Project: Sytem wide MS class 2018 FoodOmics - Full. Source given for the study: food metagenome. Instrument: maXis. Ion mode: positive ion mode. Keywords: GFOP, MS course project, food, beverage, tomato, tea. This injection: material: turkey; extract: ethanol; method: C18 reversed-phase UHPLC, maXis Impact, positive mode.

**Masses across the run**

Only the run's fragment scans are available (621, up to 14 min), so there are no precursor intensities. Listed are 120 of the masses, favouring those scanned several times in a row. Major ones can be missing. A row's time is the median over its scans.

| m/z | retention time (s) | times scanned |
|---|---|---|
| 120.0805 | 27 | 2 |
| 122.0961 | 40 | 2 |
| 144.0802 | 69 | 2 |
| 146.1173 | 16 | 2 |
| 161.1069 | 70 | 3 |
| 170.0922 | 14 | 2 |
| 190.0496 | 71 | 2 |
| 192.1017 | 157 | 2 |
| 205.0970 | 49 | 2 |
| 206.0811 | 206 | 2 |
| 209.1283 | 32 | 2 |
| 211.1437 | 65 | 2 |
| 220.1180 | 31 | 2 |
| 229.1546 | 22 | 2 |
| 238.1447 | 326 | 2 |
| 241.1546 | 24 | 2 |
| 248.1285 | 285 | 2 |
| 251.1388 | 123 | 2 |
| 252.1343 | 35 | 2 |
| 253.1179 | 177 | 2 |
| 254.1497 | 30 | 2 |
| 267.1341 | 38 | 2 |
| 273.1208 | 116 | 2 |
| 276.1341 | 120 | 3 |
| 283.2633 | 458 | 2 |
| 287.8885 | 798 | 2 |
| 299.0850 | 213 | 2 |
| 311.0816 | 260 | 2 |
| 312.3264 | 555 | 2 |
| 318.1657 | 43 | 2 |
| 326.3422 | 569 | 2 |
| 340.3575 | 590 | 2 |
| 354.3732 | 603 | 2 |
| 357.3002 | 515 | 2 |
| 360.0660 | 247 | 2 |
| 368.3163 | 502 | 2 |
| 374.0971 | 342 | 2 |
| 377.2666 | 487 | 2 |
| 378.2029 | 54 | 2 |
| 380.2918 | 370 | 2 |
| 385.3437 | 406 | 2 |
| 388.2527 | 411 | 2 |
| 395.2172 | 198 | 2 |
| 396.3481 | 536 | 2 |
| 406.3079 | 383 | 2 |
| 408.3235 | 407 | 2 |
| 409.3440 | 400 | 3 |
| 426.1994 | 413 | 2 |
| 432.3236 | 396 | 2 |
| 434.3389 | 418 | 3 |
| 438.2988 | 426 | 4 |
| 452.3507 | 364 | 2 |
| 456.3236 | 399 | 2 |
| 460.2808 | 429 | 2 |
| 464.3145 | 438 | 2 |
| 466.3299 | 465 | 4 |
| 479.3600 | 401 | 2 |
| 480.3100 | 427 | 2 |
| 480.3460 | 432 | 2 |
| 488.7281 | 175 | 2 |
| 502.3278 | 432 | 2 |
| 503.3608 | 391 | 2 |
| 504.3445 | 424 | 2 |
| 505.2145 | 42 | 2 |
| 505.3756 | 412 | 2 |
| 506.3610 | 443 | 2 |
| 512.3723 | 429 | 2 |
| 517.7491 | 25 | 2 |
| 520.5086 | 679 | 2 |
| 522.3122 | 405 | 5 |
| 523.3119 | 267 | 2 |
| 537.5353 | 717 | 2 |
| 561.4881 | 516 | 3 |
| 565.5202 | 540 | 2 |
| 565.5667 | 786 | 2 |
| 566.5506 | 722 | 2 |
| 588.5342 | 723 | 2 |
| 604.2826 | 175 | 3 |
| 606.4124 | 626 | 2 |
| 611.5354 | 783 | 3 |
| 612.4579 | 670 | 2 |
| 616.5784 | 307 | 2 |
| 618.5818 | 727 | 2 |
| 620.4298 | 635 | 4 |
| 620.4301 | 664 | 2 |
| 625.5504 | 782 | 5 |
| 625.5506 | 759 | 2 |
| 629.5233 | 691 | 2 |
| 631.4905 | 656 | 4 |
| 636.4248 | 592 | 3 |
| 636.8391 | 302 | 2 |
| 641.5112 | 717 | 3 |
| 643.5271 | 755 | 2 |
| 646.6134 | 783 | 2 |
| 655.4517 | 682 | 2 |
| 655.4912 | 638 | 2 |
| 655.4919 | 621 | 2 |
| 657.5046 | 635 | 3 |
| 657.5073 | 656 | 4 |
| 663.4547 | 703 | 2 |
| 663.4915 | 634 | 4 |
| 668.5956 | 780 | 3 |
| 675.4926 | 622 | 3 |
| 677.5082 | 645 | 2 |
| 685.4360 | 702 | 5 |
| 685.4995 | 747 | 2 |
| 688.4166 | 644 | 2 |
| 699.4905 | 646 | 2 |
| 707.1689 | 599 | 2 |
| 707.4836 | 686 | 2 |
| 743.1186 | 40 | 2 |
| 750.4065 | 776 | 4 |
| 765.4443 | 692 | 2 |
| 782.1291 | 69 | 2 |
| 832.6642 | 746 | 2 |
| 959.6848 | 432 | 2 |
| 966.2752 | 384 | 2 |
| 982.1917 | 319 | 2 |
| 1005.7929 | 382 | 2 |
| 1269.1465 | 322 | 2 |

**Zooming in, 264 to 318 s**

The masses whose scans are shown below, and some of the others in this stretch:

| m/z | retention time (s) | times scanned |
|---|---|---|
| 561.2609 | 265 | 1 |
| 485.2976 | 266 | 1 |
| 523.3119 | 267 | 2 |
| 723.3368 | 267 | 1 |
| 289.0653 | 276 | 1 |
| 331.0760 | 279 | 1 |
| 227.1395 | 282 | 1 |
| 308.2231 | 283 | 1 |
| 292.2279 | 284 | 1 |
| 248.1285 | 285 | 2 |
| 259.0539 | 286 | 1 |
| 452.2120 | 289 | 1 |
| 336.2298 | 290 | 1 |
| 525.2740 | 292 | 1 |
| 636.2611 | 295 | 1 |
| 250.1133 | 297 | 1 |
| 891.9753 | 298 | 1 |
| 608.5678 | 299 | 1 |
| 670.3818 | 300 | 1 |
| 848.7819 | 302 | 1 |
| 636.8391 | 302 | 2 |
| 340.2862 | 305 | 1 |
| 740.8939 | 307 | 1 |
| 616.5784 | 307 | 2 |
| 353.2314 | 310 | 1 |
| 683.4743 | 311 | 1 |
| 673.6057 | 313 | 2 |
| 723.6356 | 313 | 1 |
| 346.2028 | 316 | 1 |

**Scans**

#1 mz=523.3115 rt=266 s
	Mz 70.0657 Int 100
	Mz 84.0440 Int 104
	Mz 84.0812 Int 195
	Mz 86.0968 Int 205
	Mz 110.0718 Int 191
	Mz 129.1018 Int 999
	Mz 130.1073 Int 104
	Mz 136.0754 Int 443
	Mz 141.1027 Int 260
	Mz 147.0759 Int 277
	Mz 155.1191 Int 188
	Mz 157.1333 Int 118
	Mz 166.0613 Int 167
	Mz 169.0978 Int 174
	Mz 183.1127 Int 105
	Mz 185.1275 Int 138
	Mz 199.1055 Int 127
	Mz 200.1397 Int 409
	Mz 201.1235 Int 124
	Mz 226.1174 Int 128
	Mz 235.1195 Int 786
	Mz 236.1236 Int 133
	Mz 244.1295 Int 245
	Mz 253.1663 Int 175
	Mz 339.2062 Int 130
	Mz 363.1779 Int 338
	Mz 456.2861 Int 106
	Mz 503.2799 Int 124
Small ions: 147.0759 C5H11N2O3+, 141.1027 C7H13N2O+, 86.0968 C5H12N+, 84.0812 C5H10N+, 84.0440 C4H6NO+. Formula: undetermined. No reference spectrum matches.

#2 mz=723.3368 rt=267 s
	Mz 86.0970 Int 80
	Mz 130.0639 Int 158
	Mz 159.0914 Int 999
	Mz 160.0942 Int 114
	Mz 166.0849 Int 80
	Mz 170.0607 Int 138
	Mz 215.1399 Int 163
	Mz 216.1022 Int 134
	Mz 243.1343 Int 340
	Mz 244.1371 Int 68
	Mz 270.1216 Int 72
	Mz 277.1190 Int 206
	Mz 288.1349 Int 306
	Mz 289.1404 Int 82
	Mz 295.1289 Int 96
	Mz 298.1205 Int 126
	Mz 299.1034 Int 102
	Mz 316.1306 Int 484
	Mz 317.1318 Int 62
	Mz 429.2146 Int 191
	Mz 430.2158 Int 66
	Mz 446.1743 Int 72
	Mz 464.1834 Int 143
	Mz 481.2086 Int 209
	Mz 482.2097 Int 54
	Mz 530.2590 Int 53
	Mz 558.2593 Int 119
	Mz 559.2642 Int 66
Ion C36H47N6O10+, likely [M+H]+ of C36H46N6O10; structure open. Estimated probability 0.99.
Structure candidates for C36H46N6O10 [M+H]+, most likely first: CCC(C)C(N)C(=O)NC(CCC(=O)O)C(=O)NC(Cc1c[nH]c2ccccc12)C(=O)NC(CCC(=O)O)C(=O)NC(Cc1ccccc1)C(=O)O: 0.45 | CC(C)CC(N)C(=O)NC(CCC(=O)O)C(=O)NC(Cc1c[nH]c2ccccc12)C(=O)NC(CCC(=O)O)C(=O)NC(Cc1ccccc1)C(=O)O (in silico): 0.03 | not listed: 0.52

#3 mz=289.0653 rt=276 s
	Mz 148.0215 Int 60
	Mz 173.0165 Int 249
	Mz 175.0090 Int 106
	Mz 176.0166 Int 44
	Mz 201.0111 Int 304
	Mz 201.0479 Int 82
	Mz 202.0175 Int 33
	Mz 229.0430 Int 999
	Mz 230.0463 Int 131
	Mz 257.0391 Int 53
Neutral losses: C2H4O2 to 229.0430. Ranked ion formulas (unconfirmed): C14H13N2O3S+, score 0.17. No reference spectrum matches.

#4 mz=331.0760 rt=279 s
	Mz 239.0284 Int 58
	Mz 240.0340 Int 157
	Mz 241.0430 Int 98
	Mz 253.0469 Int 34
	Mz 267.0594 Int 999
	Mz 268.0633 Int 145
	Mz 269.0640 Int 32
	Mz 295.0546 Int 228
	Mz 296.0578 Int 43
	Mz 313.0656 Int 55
Neutral losses: 2 H2O to 295.0546, CH2O2 + H2O to 267.0594. Formula: undetermined. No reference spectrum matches.

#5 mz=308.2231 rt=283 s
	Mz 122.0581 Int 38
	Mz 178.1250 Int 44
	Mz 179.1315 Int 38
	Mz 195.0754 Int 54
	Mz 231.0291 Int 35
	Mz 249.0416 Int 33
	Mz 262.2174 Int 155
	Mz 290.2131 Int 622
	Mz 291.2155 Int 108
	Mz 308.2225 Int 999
Neutral losses: H2O to 290.2131, CH2O2 to 262.2174. Ion formula C18H30NO3+; adduct and structure open. A better scan would help confirm this.

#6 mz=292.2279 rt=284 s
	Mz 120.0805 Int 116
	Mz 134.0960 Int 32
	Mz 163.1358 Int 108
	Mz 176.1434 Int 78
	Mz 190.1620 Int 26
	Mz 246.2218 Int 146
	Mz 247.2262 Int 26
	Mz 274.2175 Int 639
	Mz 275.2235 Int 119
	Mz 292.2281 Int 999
Ion C18H30NO2+, likely [M+H]+ of C18H29NO2; structure open. Estimated probability 0.99.

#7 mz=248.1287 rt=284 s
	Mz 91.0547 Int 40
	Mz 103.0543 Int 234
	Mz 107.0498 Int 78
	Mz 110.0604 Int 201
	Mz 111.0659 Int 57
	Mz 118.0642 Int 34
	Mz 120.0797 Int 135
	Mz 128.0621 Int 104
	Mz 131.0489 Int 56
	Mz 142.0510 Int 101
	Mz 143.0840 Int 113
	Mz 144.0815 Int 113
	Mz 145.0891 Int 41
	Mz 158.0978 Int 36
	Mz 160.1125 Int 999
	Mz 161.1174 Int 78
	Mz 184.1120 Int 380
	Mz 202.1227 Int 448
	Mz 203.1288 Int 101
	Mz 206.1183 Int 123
Fragment formulas: 202.1227 C13H16NO+, 160.1125 C11H14N+. Ion C14H18NO3+, likely [M+H]+ of C14H17NO3; structure open. Estimated probability 0.96. Likely class: Carboxylic acids and derivatives.
Structure candidates for C14H17NO3 [M+H]+, most likely first: 2-(4-oxopent-2-en-2-ylamino)-3-phenylpropanoic acid, CC(=O)C=C(C)NC(Cc1ccccc1)C(=O)O: 0.45 | not listed: 0.55

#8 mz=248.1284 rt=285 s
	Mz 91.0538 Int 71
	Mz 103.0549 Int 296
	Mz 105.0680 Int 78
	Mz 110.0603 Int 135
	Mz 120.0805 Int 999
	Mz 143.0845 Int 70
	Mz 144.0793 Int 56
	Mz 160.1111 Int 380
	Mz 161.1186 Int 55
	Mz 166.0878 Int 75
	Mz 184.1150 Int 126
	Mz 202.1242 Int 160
Ion C14H18NO3+, likely [M+H]+ of C14H17NO3; structure open. Estimated probability 0.76. Likely class: Carboxylic acids and derivatives.
Structure candidates for C14H17NO3 [M+H]+, most likely first: 2-(3-methylbut-2-enoylamino)-3-phenylpropanoic acid, CC(C)=CC(=O)NC(Cc1ccccc1)C(=O)O: 0.11 | not listed: 0.89

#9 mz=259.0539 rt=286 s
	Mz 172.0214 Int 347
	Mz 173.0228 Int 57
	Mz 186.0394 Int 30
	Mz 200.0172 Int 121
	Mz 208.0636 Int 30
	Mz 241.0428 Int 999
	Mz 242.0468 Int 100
Neutral losses: H2O to 241.0428. Ion C13H11N2O2S+, likely [M+H]+ of C13H10N2O2S; structure open. Estimated probability 0.73.

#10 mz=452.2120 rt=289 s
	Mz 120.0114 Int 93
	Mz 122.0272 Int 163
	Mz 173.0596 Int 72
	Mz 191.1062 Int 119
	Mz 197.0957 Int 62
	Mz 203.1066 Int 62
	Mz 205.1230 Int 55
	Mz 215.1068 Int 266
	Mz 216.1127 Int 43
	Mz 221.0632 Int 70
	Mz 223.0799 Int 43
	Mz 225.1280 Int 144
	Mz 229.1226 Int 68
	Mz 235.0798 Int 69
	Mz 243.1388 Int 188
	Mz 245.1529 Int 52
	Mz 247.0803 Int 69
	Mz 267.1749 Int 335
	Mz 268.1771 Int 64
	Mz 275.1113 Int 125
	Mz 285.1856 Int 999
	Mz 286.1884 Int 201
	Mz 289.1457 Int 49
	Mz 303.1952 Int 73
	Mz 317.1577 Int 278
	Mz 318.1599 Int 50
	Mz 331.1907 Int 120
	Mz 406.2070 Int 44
Fragment formulas: 317.1577 C19H25O2S+, 285.1856 C19H25O2+, 267.1749 C19H23O+, 243.1388 C16H19O2+, 215.1068 C14H15O2+, 122.0272 C3H8NO2S+. Ion C23H34NO6S+, likely [M+H]+ of C23H33NO6S; structure open. Estimated probability 0.92.

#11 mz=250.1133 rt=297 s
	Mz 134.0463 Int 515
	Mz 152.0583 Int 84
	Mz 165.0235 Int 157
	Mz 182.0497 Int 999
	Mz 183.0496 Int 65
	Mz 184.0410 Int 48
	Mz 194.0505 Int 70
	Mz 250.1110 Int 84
Ion C11H16N5S+, likely [M+H]+ of C11H15N5S; structure open. Estimated probability 0.98.
Structure candidates for C11H15N5S [M+H]+, most likely first: N-(3-methylbut-2-enyl)-2-methylsulfanyl-7H-purin-6-amine, CSc1nc(NCC=C(C)C)c2[nH]cnc2n1: 0.34 | not listed: 0.66

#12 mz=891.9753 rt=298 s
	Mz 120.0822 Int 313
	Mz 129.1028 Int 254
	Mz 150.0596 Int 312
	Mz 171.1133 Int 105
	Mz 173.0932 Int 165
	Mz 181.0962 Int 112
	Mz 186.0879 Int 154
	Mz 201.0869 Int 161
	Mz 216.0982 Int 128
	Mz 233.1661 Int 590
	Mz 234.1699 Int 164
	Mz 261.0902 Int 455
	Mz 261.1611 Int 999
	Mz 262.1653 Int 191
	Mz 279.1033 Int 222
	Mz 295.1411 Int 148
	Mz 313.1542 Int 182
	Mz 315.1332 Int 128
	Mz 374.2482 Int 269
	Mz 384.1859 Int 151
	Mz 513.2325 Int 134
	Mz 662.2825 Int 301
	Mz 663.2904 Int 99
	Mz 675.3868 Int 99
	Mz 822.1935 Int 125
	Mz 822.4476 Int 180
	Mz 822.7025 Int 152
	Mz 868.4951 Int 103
Small ions: 129.1028 C6H13N2O+. Formula: undetermined. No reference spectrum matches.

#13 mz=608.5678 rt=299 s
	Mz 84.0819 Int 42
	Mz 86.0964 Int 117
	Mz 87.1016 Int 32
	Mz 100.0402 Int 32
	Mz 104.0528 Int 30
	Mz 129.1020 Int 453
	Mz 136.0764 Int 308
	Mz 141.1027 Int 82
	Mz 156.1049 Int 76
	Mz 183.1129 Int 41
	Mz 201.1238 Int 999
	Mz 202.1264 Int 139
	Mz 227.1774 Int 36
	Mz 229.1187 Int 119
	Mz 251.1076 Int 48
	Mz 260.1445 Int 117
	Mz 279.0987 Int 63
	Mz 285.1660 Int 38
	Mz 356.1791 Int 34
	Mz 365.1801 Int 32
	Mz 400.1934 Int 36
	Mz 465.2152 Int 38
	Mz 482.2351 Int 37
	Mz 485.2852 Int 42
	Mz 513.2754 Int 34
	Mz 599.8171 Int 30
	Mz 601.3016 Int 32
Small ions: 141.1027 C7H13N2O+, 136.0764 C8H10NO+, 86.0964 C5H12N+. Formula: undetermined. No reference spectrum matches.

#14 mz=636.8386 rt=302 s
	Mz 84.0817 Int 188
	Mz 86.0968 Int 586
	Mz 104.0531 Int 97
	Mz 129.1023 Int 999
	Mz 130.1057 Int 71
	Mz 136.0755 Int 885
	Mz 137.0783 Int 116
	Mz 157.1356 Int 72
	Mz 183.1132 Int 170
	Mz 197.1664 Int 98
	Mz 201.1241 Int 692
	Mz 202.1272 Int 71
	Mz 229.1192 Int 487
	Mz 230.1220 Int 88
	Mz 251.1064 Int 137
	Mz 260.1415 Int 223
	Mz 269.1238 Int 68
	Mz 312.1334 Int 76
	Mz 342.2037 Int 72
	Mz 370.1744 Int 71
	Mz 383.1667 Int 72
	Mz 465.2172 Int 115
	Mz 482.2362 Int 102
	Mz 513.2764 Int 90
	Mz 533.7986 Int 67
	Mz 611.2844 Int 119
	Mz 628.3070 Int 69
Small ions: 129.1023 C6H13N2O+, 86.0968 C5H12N+, 84.0817 C5H10N+. Formula: undetermined. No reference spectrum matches.

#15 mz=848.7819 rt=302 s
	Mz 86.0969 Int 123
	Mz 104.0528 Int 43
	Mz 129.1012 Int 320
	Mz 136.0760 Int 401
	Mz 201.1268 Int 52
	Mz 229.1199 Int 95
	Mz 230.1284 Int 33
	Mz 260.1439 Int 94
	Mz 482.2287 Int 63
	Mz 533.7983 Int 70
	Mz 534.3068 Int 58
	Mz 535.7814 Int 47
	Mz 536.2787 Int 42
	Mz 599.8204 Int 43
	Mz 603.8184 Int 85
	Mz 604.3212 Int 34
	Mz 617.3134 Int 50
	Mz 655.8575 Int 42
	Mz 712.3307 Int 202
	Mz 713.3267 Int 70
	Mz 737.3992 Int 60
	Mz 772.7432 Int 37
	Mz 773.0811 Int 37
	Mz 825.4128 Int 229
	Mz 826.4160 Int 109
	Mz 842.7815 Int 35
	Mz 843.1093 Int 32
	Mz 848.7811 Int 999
Small ions: 136.0760 C8H10NO+, 86.0969 C5H12N+. Formula: undetermined. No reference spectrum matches.

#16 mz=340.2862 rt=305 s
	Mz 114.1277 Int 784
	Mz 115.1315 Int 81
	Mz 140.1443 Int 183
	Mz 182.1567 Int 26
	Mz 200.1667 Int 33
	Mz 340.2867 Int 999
Ion C20H38NO3+, likely [M+H]+ of C20H37NO3; structure open. Estimated probability 0.71.

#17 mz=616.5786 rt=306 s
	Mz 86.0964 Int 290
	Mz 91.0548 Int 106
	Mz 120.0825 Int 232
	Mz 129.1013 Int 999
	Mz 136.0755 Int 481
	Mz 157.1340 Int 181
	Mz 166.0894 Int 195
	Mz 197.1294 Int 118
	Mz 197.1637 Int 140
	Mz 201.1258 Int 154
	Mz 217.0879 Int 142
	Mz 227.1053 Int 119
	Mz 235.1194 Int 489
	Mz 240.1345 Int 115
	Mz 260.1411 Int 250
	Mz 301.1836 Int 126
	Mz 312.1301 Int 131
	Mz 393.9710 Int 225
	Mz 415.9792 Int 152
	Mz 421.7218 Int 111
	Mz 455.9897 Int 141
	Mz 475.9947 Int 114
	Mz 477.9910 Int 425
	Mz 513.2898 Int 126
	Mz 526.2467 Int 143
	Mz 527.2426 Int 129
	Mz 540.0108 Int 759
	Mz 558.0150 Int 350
Small ions: 157.1340 C8H17N2O+, 91.0548 C7H7+, 86.0964 C5H12N+. Formula: undetermined. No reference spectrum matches.

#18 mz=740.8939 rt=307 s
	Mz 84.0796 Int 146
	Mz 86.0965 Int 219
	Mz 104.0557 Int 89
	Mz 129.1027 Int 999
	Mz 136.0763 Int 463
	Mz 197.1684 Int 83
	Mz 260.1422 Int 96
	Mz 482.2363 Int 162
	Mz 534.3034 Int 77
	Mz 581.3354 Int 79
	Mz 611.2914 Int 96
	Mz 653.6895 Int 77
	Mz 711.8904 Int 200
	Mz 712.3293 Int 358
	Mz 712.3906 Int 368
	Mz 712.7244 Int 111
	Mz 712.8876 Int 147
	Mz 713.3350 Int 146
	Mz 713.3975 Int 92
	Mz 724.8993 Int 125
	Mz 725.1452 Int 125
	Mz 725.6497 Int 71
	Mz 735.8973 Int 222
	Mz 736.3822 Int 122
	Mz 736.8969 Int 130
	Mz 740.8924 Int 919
Small ions: 136.0763 C8H10NO+, 129.1027 C6H13N2O+, 86.0965 C5H12N+. Formula: undetermined. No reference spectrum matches.

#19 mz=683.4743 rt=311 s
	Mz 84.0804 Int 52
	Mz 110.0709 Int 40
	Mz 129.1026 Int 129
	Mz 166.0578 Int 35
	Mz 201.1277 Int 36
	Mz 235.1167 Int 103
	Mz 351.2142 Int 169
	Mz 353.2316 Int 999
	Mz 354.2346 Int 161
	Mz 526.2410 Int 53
Small ions: 129.1026 C6H13N2O+, 84.0804 C5H10N+. Formula: undetermined. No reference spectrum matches.

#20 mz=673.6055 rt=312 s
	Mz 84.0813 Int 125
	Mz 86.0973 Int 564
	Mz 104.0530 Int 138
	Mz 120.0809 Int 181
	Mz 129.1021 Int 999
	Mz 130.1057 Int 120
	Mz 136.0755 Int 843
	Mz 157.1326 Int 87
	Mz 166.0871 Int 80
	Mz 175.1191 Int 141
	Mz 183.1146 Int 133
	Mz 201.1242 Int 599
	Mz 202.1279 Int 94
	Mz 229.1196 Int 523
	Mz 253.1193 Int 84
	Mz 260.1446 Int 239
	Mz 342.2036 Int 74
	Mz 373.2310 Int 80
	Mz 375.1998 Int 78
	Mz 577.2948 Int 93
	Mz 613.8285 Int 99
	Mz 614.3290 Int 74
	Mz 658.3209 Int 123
Small ions: 166.0871 C9H12NO2+, 120.0809 C8H10N+, 86.0973 C5H12N+, 84.0813 C5H10N+. Ranked ion formulas (unconfirmed): C39H81N2O6+, score 0.09. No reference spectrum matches.

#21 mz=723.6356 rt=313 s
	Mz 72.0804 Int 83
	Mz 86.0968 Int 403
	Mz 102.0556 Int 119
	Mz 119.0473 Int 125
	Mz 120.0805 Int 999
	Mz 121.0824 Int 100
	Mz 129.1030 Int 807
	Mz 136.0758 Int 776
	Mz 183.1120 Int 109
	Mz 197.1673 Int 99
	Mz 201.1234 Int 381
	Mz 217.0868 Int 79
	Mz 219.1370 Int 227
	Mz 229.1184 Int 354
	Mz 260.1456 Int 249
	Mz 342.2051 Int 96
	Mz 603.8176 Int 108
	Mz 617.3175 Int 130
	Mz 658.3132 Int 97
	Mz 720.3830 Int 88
Small ions: 136.0758 C8H10NO+, 129.1030 C6H13N2O+, 120.0805 C8H10N+, 102.0556 C4H8NO2+, 86.0968 C5H12N+. Formula: undetermined. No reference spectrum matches.

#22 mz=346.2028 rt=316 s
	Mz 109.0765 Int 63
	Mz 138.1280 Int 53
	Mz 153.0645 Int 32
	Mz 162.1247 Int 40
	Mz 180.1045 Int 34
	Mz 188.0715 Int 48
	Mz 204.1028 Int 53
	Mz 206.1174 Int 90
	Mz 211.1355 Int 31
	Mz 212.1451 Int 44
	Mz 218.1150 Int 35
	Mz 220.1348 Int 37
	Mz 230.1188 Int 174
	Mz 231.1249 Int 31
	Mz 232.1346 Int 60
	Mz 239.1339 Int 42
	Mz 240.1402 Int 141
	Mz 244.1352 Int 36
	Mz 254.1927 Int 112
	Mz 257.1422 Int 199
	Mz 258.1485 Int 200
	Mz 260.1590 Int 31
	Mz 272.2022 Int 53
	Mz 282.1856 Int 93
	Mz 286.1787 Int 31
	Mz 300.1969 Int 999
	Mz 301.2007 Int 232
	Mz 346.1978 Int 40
Fragments: 300.1969 C19H26NO2+, 282.1856 C19H24NO+, 258.1485 C16H20NO2+. Ion formula C20H28NO4+; adduct and structure open. Estimated probability 1.00.

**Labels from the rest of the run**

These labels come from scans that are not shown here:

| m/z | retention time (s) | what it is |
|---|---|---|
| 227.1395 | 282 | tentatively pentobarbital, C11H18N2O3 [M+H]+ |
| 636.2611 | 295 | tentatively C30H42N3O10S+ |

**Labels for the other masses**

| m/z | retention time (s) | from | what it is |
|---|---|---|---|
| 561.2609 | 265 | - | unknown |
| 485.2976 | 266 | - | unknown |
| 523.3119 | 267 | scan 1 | unknown |
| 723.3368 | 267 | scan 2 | probably C36H46N6O10 [M+H]+ |
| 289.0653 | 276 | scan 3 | unknown |
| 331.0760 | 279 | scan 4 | unknown |
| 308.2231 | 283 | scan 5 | probably C18H30NO3+ |
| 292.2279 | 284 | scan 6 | probably C18H29NO2 [M+H]+ |
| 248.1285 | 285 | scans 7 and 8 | probably C14H17NO3 [M+H]+ |
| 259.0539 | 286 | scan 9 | probably C13H10N2O2S [M+H]+ |
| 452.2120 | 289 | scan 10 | probably C23H33NO6S [M+H]+ |
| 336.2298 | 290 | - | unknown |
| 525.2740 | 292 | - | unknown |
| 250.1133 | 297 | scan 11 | probably C11H15N5S [M+H]+ |
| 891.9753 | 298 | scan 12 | unknown |
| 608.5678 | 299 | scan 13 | unknown |
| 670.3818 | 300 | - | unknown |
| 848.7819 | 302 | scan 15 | unknown |
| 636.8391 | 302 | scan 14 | unknown |
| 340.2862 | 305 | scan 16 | probably C20H37NO3 [M+H]+ |
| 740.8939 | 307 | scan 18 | unknown |
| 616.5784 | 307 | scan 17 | unknown |
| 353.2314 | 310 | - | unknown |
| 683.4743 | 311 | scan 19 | unknown |
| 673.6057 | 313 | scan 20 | unknown |
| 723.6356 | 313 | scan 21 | unknown |
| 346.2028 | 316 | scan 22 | C20H28NO4+ |